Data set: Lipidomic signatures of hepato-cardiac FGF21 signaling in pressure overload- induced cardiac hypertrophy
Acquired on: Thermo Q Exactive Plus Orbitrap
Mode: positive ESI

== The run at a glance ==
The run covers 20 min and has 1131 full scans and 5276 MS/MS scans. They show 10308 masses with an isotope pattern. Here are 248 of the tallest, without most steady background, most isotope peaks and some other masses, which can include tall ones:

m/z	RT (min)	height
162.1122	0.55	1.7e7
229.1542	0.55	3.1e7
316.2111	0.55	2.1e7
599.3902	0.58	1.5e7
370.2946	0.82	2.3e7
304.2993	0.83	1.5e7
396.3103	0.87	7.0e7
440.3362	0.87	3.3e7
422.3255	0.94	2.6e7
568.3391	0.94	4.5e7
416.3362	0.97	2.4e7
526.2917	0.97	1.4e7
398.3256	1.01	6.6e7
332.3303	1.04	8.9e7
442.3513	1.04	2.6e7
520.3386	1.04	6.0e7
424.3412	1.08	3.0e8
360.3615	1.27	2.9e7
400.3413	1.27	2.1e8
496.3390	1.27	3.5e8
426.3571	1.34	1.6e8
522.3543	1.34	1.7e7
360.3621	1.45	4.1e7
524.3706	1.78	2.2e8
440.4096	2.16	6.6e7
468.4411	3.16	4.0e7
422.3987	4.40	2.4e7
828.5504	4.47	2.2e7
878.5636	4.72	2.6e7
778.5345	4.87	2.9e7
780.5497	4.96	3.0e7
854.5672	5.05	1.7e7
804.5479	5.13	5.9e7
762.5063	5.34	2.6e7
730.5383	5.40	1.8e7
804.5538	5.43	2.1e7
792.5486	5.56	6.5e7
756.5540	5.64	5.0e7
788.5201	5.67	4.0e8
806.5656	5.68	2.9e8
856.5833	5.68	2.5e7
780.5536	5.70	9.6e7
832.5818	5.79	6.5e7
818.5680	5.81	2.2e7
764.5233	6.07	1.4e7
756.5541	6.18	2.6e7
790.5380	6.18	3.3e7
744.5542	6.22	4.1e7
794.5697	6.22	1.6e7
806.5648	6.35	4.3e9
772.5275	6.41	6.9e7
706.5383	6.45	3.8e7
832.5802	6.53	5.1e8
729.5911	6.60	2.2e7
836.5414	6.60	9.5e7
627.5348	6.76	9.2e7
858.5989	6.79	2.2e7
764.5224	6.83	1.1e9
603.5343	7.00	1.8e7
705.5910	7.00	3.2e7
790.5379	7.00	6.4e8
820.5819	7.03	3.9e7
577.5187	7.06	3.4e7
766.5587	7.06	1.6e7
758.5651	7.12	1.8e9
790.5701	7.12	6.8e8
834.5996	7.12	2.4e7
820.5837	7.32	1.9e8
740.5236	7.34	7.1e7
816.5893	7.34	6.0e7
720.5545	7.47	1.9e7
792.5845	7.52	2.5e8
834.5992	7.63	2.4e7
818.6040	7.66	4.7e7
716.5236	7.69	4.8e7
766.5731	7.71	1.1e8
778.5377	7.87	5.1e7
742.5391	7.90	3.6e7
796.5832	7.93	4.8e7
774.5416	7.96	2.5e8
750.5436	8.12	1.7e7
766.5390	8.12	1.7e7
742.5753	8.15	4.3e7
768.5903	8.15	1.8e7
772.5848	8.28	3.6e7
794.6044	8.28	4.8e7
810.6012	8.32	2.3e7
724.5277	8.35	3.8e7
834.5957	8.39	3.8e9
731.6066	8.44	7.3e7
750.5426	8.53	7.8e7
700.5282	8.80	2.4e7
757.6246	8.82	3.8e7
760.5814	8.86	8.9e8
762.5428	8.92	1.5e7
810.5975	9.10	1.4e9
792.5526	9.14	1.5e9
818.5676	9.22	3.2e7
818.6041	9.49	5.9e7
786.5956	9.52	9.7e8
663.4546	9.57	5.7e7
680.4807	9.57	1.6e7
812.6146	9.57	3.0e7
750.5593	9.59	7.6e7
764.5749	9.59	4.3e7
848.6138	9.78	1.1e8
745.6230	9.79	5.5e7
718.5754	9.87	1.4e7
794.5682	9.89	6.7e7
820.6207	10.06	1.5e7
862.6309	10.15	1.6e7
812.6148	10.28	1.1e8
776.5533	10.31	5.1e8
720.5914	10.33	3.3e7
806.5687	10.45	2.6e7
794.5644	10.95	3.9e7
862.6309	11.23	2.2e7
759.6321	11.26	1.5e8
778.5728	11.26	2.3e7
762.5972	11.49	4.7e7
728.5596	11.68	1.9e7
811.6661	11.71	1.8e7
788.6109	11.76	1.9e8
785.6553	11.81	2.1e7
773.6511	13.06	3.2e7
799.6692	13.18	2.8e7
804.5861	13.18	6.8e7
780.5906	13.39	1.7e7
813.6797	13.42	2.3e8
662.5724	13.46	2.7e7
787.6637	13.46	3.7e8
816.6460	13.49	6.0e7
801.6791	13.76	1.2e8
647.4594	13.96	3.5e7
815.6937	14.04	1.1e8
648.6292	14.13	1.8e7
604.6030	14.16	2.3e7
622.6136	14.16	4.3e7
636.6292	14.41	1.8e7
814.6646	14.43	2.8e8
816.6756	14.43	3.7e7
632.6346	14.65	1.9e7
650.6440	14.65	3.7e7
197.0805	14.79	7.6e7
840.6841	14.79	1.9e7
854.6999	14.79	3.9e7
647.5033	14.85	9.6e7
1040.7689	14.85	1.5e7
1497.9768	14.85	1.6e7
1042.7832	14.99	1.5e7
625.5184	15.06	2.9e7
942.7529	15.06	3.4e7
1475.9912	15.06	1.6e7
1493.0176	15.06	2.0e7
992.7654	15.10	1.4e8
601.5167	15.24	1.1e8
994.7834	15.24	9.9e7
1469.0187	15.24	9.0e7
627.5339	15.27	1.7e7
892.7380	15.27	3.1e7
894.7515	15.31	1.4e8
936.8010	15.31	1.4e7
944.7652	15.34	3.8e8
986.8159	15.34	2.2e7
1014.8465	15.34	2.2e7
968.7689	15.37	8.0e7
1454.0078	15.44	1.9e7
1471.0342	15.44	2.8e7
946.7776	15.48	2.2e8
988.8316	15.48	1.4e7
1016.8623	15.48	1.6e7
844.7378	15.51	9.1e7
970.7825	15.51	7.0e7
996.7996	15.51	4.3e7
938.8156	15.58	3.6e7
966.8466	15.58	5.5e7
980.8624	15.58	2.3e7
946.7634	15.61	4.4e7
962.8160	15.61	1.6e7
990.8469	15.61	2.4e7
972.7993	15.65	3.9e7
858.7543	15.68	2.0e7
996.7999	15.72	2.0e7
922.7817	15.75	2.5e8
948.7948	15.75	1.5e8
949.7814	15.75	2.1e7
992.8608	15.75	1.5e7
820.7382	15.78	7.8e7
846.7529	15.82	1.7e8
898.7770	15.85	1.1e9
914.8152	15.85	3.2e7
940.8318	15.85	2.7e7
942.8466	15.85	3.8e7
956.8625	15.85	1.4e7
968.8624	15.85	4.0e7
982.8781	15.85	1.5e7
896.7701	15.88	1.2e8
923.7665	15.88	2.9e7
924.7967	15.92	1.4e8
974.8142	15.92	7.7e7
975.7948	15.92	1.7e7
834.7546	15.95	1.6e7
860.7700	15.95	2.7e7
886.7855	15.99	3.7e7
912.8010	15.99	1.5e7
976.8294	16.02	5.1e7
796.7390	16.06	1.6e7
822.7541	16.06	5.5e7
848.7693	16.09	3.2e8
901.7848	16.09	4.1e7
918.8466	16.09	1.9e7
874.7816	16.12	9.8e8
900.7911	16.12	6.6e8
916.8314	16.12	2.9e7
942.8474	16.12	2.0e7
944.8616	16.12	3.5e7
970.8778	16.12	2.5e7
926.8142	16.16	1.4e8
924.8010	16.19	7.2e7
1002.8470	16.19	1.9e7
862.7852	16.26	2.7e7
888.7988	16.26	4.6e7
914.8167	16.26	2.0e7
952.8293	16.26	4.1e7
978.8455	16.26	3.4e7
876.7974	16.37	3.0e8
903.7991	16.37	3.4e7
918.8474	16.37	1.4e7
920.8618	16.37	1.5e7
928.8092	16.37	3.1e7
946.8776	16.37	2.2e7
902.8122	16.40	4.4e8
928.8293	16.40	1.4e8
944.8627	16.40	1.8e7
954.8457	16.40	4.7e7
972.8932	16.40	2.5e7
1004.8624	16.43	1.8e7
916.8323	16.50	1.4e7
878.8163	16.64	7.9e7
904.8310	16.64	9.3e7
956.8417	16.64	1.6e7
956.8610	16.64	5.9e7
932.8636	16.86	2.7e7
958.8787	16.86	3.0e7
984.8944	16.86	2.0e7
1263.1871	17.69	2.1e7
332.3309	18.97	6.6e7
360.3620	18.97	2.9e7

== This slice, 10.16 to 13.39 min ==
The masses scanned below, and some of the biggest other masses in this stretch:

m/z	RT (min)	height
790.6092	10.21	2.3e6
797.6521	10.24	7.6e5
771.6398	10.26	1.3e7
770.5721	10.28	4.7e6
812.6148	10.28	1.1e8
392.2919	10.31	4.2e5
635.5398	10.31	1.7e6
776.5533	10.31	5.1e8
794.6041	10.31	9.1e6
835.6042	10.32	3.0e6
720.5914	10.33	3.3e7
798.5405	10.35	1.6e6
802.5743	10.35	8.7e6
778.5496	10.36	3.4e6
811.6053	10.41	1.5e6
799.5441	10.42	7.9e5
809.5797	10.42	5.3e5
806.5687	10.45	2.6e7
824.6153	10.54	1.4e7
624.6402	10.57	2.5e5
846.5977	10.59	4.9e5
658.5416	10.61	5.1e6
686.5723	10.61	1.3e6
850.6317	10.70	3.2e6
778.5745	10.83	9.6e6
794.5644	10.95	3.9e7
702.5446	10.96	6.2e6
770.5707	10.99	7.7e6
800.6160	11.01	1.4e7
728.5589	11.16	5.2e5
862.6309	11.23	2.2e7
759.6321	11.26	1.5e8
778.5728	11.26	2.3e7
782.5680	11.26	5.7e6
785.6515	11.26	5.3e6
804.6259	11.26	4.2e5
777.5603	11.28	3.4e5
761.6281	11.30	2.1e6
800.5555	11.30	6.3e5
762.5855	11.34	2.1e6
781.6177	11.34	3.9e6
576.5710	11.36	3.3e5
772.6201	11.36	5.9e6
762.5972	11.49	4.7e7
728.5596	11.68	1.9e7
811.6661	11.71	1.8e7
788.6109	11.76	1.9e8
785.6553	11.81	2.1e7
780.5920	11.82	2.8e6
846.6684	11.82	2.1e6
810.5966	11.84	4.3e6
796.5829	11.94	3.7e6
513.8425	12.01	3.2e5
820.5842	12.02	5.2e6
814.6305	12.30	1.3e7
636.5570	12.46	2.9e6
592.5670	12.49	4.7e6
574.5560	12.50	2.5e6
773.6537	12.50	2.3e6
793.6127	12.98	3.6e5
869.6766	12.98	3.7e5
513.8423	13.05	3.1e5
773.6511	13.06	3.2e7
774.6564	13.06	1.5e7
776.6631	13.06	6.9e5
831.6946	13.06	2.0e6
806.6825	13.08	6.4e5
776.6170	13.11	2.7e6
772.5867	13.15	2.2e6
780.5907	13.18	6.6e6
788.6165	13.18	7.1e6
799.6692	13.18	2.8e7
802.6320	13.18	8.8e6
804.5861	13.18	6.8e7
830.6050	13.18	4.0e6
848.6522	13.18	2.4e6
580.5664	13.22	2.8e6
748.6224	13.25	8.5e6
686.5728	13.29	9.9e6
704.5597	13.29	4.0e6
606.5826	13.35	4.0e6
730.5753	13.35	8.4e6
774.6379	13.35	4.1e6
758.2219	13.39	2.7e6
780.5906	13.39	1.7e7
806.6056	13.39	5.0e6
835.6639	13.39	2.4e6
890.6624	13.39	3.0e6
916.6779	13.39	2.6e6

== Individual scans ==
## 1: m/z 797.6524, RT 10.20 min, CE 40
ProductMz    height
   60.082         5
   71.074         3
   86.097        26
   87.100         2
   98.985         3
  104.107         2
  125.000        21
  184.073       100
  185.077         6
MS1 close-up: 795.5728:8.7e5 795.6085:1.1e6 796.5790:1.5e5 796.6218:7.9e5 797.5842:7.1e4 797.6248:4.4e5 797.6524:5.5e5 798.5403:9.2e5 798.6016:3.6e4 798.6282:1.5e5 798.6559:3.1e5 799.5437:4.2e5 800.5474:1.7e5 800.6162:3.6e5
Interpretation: Ion formula C46H90N2O6P+; adduct and structure open. Confidence 0.98. Likely class: Sphingolipids.
Fragment ions: 184.073 C5H15NO4P+; 125.000 C2H6O4P+; 86.097 C5H12N+; 60.082 C3H10N+

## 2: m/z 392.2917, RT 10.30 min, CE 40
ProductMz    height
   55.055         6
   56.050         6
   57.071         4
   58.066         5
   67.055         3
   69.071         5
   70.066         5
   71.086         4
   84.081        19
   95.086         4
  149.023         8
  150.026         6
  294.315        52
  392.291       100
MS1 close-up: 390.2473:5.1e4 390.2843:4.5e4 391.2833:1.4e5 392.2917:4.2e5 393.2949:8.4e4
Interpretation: Ion formula C20H43NO4P+; adduct and structure open. Confidence 0.95.
Fragment ions: 392.291 C20H43NO4P+ precursor; 294.315 C20H40N+ (loss of H3PO4); 95.086 C7H11+; 84.081 C5H10N+; 71.086 C5H11+; 70.066 C4H8N+; 69.071 C5H9+; 67.055 C5H7+; 58.066 C3H8N+; 57.071 C4H9+; 56.050 C3H6N+; 55.055 C4H7+

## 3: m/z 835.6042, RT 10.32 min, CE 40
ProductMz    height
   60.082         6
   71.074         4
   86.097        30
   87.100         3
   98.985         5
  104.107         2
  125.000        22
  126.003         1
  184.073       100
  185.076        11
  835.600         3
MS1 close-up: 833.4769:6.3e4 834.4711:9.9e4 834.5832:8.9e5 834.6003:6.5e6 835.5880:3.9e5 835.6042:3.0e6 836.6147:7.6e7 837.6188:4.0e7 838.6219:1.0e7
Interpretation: Low-mass fragments fit 86.097 C5H12N+, 60.082 C3H10N+. No formula scored well. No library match.

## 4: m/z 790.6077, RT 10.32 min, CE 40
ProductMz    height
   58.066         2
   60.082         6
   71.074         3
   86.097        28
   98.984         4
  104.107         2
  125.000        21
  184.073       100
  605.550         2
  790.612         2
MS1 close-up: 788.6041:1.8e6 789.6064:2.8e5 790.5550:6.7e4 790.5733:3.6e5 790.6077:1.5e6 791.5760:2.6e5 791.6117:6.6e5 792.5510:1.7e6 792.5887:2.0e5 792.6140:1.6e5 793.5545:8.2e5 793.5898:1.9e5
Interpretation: Best ion formula, uncertain: C45H86NNaO6P+. This ion alone may not settle the call. Confidence 0.81.
Fragment ions: 790.612 C45H86NNaO6P+ precursor; 86.097 C5H12N+; 60.082 C3H10N+

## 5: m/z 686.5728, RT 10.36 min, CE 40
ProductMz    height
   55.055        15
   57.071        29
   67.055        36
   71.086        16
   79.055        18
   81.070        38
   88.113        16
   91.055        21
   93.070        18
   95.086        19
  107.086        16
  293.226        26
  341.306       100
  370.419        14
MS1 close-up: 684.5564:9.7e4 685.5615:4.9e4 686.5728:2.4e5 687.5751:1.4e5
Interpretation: Best ion formula, uncertain: C43H76NO5+.
Fragment ions: 341.306 C21H41O3+; 293.226 C22H29+; 107.086 C8H11+; 95.086 C7H11+; 93.070 C7H9+; 91.055 C7H7+; 81.070 C6H9+; 79.055 C6H7+; 71.086 C5H11+; 67.055 C5H7+; 57.071 C4H9+; 55.055 C4H7+

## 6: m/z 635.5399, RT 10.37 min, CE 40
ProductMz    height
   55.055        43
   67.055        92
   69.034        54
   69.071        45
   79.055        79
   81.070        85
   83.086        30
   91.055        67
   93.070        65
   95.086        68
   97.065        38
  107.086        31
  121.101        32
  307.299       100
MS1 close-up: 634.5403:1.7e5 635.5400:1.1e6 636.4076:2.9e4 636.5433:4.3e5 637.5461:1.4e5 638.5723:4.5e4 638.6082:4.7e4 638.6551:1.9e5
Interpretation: Best ion formula, uncertain: C43H71O3+.
Fragment ions: 307.299 C21H39O+; 121.101 C9H13+; 107.086 C8H11+; 97.065 C6H9O+; 95.086 C7H11+; 93.070 C7H9+; 91.055 C7H7+; 83.086 C6H11+; 81.070 C6H9+; 79.055 C6H7+; 69.071 C5H9+; 69.034 C4H5O+; 67.055 C5H7+; 55.055 C4H7+

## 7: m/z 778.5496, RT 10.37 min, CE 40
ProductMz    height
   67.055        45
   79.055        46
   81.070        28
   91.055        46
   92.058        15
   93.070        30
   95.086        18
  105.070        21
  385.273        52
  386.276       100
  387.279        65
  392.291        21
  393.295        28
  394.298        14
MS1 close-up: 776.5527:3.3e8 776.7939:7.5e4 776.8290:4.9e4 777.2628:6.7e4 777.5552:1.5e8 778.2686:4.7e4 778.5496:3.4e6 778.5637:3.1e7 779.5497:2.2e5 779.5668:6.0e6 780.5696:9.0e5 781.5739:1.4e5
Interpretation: Low-mass fragments fit 105.070 C8H9+, 95.086 C7H11+, 93.070 C7H9+, 91.055 C7H7+, 81.070 C6H9+, 79.055 C6H7+, 67.055 C5H7+. No formula scored well. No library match. The spectrum may be mixed.

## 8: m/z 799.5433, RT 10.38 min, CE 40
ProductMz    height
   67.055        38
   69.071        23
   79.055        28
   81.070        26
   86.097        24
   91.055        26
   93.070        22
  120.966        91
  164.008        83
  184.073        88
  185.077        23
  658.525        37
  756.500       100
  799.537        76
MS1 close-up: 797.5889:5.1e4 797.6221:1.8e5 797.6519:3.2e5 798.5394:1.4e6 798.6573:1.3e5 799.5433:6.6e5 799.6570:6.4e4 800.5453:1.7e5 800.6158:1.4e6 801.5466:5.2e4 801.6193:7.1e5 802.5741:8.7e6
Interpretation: Best ion formula, uncertain: C45H78NNaO7P+. Confidence 0.90. Likely class: Glycerophospholipids. What was isolated is the M+1 isotope of that ion.

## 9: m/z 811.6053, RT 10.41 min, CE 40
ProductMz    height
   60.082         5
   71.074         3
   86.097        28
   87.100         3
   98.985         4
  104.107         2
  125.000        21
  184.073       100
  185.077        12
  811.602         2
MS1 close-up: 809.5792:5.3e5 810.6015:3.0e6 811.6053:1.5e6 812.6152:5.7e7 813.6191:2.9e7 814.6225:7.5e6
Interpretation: Probably PC 38:4, C46H84NO8P, as [M+H]+. What was isolated is the M+1 isotope of that ion. Confidence 0.79.

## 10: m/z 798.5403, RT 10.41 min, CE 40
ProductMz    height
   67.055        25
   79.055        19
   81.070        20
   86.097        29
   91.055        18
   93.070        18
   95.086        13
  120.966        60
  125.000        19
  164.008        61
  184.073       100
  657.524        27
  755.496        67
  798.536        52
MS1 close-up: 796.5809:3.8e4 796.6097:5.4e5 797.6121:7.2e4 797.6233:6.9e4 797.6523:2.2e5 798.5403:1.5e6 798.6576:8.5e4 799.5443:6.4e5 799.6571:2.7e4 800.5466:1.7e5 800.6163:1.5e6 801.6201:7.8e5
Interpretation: Precursor loses C2H8NO4P to 657.524. Low-mass fragments fit 95.086 C7H11+, 93.070 C7H9+, 91.055 C7H7+, 86.097 C5H12N+, 81.070 C6H9+, 79.055 C6H7+, 67.055 C5H7+. No formula scored well. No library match.

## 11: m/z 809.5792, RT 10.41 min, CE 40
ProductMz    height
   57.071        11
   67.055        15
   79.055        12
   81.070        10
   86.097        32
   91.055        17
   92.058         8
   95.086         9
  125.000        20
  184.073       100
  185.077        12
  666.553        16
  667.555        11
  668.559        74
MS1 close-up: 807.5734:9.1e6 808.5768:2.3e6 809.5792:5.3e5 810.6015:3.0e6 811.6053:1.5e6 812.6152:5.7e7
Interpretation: Best ion formula, uncertain: C45H82N2O8P+. Confidence 0.52.
Fragment ions: 184.073 C5H15NO4P+; 125.000 C2H6O4P+; 95.086 C7H11+; 91.055 C7H7+; 86.097 C5H12N+; 81.070 C6H9+; 79.055 C6H7+; 67.055 C5H7+; 57.071 C4H9+

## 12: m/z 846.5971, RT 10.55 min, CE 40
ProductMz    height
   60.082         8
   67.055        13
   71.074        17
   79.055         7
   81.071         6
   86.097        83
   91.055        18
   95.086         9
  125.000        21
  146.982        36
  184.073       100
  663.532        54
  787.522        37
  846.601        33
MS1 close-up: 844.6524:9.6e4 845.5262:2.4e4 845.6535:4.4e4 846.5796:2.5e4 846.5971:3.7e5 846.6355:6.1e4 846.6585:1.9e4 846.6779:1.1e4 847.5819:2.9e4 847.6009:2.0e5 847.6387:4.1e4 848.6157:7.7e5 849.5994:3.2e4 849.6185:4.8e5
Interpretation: Ion formula C47H86NNaO8P+; adduct and structure open. Confidence 0.92. Likely class: Glycerophospholipids.
Fragment ions: 846.601 C47H86NNaO8P+ precursor; 146.982 C2H5NaO4P+; 95.086 C7H11+; 91.055 C7H7+; 86.097 C5H12N+; 81.071 C6H9+; 79.055 C6H7+; 67.055 C5H7+; 60.082 C3H10N+

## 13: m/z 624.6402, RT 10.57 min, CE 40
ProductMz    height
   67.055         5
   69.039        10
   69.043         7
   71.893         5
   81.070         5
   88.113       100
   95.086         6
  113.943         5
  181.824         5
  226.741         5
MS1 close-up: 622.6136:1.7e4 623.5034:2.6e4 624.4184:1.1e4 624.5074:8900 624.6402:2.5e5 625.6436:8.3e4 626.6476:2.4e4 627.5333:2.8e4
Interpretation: Low-mass fragments fit 95.086 C7H11+, 88.113 C5H14N+, 67.055 C5H7+. Formula candidates: C44H82N+, score 0.21. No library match.

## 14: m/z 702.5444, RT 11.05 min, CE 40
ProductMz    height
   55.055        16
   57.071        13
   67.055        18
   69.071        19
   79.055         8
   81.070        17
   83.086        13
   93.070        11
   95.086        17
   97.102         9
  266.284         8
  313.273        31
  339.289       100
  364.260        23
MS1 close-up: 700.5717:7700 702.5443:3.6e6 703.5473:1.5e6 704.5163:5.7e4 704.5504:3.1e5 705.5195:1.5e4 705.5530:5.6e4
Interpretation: Ion formula C39H77NO7P+; adduct and structure open. Confidence 0.99. Likely class: Glycerophospholipids.
Fragment ions: 364.260 C18H39NO4P+; 339.289 C21H39O3+; 313.273 C19H37O3+; 266.284 C18H36N+; 97.102 C7H13+; 95.086 C7H11+; 93.070 C7H9+; 83.086 C6H11+; 81.070 C6H9+; 79.055 C6H7+; 69.071 C5H9+; 67.055 C5H7+; 57.071 C4H9+; 55.055 C4H7+

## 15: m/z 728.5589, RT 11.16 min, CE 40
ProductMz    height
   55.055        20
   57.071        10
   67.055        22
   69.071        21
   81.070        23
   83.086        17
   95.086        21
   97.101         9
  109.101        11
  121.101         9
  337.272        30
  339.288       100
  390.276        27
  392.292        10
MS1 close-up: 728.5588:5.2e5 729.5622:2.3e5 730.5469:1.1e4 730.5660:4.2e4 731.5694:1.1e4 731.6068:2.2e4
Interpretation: C41H79NO7P+; most likely C41H78NO7P as [M+H]+. No structure assigned. Confidence 0.99. Likely class: Glycerophospholipids.
Fragment ions: 392.292 C20H43NO4P+; 390.276 C20H41NO4P+; 339.288 C21H39O3+; 121.101 C9H13+; 109.101 C8H13+; 97.101 C7H13+; 95.086 C7H11+; 83.086 C6H11+; 81.070 C6H9+; 69.071 C5H9+; 67.055 C5H7+; 57.071 C4H9+; 55.055 C4H7+

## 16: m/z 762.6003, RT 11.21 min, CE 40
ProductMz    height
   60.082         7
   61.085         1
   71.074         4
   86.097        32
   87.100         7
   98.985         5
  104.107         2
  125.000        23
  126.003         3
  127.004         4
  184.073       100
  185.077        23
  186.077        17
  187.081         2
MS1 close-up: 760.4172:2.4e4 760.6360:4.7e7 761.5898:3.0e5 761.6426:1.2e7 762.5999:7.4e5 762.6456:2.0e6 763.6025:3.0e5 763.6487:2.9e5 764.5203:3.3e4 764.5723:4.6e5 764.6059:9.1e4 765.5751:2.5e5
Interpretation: Lipid PC 34:0 (C42H84NO8P, [M+H]+); chains and positions are not fixed. Confidence 0.94.
Fragment ions: 184.073 C5H15NO4P+; 125.000 C2H6O4P+; 98.985 H4O4P+; 86.097 C5H12N+; 60.082 C3H10N+

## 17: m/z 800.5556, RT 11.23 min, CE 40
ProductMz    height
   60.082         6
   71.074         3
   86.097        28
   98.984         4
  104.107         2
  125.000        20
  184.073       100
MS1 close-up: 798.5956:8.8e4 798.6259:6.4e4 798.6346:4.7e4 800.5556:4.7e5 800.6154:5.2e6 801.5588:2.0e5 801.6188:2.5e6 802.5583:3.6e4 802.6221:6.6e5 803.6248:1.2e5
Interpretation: Ion formula C45H80NNaO7P+; adduct and structure open. Confidence 0.98. Likely class: Glycerophospholipids. This ion alone may not settle the call.
Fragment ions: 86.097 C5H12N+; 60.082 C3H10N+

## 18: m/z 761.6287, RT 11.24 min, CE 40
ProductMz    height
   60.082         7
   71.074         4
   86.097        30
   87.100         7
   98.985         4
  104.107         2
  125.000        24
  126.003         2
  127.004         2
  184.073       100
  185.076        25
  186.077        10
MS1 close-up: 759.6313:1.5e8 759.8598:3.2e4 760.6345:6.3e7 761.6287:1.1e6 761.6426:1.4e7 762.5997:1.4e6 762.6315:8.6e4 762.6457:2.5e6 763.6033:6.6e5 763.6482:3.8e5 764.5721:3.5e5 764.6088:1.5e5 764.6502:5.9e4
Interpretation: Low-mass fragments fit 86.097 C5H12N+, 60.082 C3H10N+. No formula scored well. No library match. The spectrum may be mixed.

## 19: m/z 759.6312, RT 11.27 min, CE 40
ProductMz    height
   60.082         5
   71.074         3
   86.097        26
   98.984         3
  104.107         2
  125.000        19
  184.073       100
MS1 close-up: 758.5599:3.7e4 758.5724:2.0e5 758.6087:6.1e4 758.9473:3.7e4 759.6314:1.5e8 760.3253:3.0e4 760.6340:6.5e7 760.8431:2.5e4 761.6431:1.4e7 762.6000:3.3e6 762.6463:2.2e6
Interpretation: Low-mass fragments fit 86.097 C5H12N+, 60.082 C3H10N+. No formula scored well. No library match.

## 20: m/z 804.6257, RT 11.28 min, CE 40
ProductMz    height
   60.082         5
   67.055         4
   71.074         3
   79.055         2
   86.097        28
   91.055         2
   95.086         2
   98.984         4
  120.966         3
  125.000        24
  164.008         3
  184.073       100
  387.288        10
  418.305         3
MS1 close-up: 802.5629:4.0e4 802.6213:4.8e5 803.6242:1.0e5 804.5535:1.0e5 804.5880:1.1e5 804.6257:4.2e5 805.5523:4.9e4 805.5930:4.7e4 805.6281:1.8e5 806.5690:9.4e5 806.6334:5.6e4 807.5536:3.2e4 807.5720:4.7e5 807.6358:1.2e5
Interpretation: A weak lead: PC O-40:5, C48H88NO7P, [M+H-H2O]+. This ion alone may not settle the call. Confidence 0.51.
Fragment ions: 387.288 C25H39O3+; 184.073 C5H15NO4P+; 125.000 C2H6O4P+; 86.097 C5H12N+; 60.082 C3H10N+

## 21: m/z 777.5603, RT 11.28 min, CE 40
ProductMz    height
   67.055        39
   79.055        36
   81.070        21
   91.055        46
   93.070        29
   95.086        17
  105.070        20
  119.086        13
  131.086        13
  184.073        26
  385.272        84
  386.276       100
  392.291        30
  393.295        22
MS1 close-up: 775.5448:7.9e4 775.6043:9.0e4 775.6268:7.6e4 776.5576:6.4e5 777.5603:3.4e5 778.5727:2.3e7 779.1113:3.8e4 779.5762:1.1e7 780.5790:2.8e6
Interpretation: Best ion formula, uncertain: C45H79NO7P+. Confidence 0.83. Likely class: Glycerophospholipids. What was isolated is the M+1 isotope of that ion.

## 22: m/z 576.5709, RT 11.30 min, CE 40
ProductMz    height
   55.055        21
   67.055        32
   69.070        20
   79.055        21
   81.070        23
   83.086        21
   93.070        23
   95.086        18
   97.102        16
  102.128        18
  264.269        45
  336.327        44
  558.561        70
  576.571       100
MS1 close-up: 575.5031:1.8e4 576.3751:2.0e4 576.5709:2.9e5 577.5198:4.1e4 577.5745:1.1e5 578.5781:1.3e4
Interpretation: Lipid: Cer 18:1;O2/20:0 (C38H75NO3, [M+H-H2O]+).
Fragment ions: 576.571 C38H74NO2+ precursor; 558.561 C38H72NO+ (loss of H2O); 336.327 C22H42NO+; 264.269 C18H34N+; 102.128 C6H16N+; 97.102 C7H13+; 95.086 C7H11+; 93.070 C7H9+; 83.086 C6H11+; 81.070 C6H9+; 79.055 C6H7+; 69.070 C5H9+; 67.055 C5H7+; 55.055 C4H7+

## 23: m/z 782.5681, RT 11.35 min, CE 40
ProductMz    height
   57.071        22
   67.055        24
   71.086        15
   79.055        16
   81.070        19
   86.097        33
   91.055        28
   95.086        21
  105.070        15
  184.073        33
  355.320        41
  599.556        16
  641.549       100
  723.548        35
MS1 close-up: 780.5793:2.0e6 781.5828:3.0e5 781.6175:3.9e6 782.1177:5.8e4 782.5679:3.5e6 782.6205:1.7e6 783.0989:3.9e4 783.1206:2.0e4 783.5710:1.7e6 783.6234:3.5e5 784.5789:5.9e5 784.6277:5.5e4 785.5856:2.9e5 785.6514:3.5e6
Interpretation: Best ion formula, uncertain: C44H81NO8P+. Confidence 0.80. Likely class: Glycerophospholipids.
Fragment ions: 641.549 C42H73O4+ (loss of C2H8NO4P); 599.556 C37H76O3P+ (loss of C7H5NO5); 355.320 C22H43O3+; 184.073 C5H15NO4P+; 105.070 C8H9+; 95.086 C7H11+; 91.055 C7H7+; 86.097 C5H12N+; 81.070 C6H9+; 79.055 C6H7+; 71.086 C5H11+; 67.055 C5H7+; 57.071 C4H9+

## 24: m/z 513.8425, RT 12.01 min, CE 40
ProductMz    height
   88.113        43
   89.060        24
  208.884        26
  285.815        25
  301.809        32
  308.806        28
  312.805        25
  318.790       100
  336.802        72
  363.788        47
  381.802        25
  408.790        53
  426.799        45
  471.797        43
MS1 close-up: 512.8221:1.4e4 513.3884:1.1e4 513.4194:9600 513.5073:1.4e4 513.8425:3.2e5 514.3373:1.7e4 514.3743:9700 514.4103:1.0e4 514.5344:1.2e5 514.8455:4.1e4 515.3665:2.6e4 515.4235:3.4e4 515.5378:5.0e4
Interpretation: Reads as inorganic or metal-containing ion. Confidence 0.80.

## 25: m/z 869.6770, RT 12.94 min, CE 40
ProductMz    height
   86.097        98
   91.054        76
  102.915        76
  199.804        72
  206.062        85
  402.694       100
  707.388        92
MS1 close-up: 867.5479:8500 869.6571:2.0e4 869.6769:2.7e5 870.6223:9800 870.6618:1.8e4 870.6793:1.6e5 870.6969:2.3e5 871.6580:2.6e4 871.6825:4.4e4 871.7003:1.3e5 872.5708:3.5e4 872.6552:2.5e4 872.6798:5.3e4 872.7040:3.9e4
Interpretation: Best ion formula, uncertain: C56H89N2O5+. This ion alone may not settle the call. Some main peaks are unassigned, so the spectrum may be mixed.

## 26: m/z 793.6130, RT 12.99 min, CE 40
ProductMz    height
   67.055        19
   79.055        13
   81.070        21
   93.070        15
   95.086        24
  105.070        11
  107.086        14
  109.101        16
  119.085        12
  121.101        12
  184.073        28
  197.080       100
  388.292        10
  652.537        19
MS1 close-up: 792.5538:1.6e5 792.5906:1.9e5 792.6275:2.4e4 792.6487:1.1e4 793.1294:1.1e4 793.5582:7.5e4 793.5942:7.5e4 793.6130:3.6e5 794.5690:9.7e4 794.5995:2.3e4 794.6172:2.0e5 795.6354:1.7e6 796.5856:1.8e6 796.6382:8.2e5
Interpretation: Low-mass fragments fit 121.101 C9H13+, 119.085 C9H11+, 109.101 C8H13+, 107.086 C8H11+, 105.070 C8H9+, 95.086 C7H11+, 93.070 C7H9+, 81.070 C6H9+, 79.055 C6H7+, 67.055 C5H7+. No formula scored well. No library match.

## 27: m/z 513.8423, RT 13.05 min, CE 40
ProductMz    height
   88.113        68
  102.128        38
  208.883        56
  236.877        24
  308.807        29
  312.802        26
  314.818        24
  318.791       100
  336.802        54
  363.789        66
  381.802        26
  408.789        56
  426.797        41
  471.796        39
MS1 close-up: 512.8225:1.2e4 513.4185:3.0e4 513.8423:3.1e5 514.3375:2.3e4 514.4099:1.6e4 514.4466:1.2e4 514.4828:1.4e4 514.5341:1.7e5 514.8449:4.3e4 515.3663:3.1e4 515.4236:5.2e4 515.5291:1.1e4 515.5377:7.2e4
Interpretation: Reads as inorganic or metal-containing ion. Confidence 0.80.

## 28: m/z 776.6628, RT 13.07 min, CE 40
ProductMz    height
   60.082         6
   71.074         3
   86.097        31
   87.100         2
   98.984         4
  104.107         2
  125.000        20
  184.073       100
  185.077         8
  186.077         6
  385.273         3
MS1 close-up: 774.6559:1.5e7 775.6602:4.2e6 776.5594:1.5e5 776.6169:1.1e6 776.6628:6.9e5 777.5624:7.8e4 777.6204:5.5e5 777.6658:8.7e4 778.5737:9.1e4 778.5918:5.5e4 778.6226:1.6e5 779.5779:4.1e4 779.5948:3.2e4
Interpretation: A weak lead: SM 38:1;O2, C43H87N2O6P, [M+NH4]+. This ion alone may not settle the call. Confidence 0.55. The spectrum may be mixed.
Fragment ions: 125.000 C2H6O4P+; 86.097 C5H12N+; 60.082 C3H10N+

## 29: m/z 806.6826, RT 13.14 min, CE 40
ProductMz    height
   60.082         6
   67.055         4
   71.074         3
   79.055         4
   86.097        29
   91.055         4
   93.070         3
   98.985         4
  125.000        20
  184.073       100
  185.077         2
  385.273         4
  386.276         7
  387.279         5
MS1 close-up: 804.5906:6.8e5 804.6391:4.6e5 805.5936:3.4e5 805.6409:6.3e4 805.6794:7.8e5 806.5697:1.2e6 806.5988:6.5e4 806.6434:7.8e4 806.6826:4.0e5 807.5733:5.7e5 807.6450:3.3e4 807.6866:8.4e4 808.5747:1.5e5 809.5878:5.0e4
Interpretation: Best ion formula, uncertain: C45H94N2O7P+. What was isolated is the M+1 isotope of that ion. Confidence 0.72. The spectrum may be mixed.

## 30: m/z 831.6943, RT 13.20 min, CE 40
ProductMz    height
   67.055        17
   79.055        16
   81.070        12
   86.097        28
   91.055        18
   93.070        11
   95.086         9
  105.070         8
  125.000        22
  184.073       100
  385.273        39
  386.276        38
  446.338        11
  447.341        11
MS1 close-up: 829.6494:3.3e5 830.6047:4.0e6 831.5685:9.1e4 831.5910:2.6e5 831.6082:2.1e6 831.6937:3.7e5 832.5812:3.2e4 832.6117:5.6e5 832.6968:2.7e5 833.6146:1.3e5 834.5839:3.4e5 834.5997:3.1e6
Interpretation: Best ion formula, uncertain: C47H96N2O7P+. The spectrum may be mixed.
Fragment ions: 184.073 C5H15NO4P+; 125.000 C2H6O4P+; 105.070 C8H9+; 95.086 C7H11+; 93.070 C7H9+; 91.055 C7H7+; 86.097 C5H12N+; 81.070 C6H9+; 79.055 C6H7+; 67.055 C5H7+

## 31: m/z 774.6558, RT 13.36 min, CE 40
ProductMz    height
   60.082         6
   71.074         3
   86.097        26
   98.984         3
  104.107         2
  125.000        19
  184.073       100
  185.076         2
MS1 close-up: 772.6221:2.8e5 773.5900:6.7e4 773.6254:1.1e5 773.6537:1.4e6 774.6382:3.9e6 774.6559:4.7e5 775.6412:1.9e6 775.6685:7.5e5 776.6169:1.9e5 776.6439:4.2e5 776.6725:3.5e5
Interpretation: Probably SM 39:1;O2, C44H89N2O6P, as [M+H]+. What was isolated is the M+1 isotope of that ion. Confidence 0.71. The spectrum may be mixed.

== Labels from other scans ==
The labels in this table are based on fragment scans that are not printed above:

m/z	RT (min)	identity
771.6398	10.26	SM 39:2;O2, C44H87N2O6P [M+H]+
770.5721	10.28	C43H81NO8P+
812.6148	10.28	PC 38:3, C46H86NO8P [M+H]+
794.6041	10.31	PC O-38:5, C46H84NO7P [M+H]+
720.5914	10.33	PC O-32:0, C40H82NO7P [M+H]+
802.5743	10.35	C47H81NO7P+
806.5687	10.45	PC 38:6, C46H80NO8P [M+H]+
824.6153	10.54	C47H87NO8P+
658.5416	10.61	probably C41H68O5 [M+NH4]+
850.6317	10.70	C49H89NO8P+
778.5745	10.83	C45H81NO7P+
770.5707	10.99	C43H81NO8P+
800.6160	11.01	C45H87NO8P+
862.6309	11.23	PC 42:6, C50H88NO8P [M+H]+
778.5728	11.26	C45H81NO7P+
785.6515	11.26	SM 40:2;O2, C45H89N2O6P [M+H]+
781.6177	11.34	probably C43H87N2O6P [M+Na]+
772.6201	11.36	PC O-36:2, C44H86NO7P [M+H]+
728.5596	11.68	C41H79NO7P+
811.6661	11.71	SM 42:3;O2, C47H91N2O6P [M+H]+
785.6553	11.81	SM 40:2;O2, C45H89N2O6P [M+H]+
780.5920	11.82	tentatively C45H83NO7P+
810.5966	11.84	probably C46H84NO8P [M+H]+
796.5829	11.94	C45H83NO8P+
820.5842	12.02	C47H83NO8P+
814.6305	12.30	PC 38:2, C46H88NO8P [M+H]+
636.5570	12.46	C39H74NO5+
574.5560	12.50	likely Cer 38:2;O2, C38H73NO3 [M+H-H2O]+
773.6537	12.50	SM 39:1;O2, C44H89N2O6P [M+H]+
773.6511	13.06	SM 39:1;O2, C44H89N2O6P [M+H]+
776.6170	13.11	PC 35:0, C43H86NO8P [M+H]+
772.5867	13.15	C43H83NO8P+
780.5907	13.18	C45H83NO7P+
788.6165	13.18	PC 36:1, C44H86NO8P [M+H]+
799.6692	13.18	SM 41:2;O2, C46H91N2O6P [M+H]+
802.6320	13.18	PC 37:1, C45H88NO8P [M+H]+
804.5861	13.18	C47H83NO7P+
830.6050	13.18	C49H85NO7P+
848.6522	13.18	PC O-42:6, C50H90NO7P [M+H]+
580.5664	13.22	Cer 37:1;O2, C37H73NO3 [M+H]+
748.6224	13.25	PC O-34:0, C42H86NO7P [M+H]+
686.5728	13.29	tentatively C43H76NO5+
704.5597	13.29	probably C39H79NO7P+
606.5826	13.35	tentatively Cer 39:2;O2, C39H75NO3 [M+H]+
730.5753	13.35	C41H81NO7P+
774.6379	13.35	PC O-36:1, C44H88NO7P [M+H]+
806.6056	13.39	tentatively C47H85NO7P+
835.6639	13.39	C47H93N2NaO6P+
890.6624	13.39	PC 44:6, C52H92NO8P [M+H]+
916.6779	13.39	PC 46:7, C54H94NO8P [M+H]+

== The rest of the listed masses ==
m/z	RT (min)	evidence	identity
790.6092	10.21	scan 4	tentatively C45H86NNaO6P+
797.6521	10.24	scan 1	C46H90N2O6P+
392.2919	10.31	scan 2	C20H43NO4P+
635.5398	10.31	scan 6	tentatively C43H71O3+
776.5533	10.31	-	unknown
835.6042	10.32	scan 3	unknown
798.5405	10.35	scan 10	unknown
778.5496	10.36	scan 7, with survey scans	probably an isotope peak of 776.5533
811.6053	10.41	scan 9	perhaps an isotope peak of C46H85NO8P+
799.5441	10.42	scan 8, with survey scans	probably an isotope peak of 798.5405
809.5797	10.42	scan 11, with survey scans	probably an isotope peak of 806.5687, and not the ion that its scan alone suggests
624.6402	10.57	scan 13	unknown
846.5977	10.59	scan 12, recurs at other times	C47H86NNaO8P+ (perhaps background, or a peak's tail)
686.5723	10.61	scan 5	tentatively C43H76NO5+
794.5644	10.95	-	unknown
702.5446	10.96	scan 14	C39H77NO7P+
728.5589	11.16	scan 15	probably C41H78NO7P [M+H]+
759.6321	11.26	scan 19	unknown
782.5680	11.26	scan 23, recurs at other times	tentatively C44H81NO8P+ (perhaps background, or a peak's tail)
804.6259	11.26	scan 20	tentatively PC O-40:5, C48H88NO7P [M+H-H2O]+
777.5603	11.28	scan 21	perhaps an isotope peak of C45H79NO7P+
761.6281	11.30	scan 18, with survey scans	probably an isotope peak of 759.6321
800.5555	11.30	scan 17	probably C45H80NNaO7P+
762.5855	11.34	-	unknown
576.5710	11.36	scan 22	Cer 18:1;O2/20:0, C38H75NO3 [M+H-H2O]+
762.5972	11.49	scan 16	PC 34:0, C42H84NO8P [M+H]+
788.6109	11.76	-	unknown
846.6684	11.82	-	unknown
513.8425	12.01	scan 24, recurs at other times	probably an inorganic or metal-containing ion (perhaps background, or a peak's tail)
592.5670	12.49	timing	probably [M+H]+ of the molecule that gives 574.5560 (likely Cer 38:2;O2)
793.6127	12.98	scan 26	unknown
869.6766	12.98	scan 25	tentatively C56H89N2O5+ (the spectrum may be mixed)
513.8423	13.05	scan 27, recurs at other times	probably an inorganic or metal-containing ion (perhaps background, or a peak's tail)
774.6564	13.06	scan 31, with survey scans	probably an isotope peak of 773.6511
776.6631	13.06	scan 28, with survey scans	probably an isotope peak of 773.6511, and not the ion that its scan alone suggests
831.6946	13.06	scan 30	tentatively C47H96N2O7P+ (the spectrum may be mixed)
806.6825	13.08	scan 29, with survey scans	probably an isotope peak of 805.6793
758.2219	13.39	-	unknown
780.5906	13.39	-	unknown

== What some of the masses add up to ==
- At 12.50 min, 2 masses probably come from one molecule, likely Cer 38:2;O2 (C38H73NO3): 574.5560 [M+H-H2O]+ and 592.5670 [M+H]+.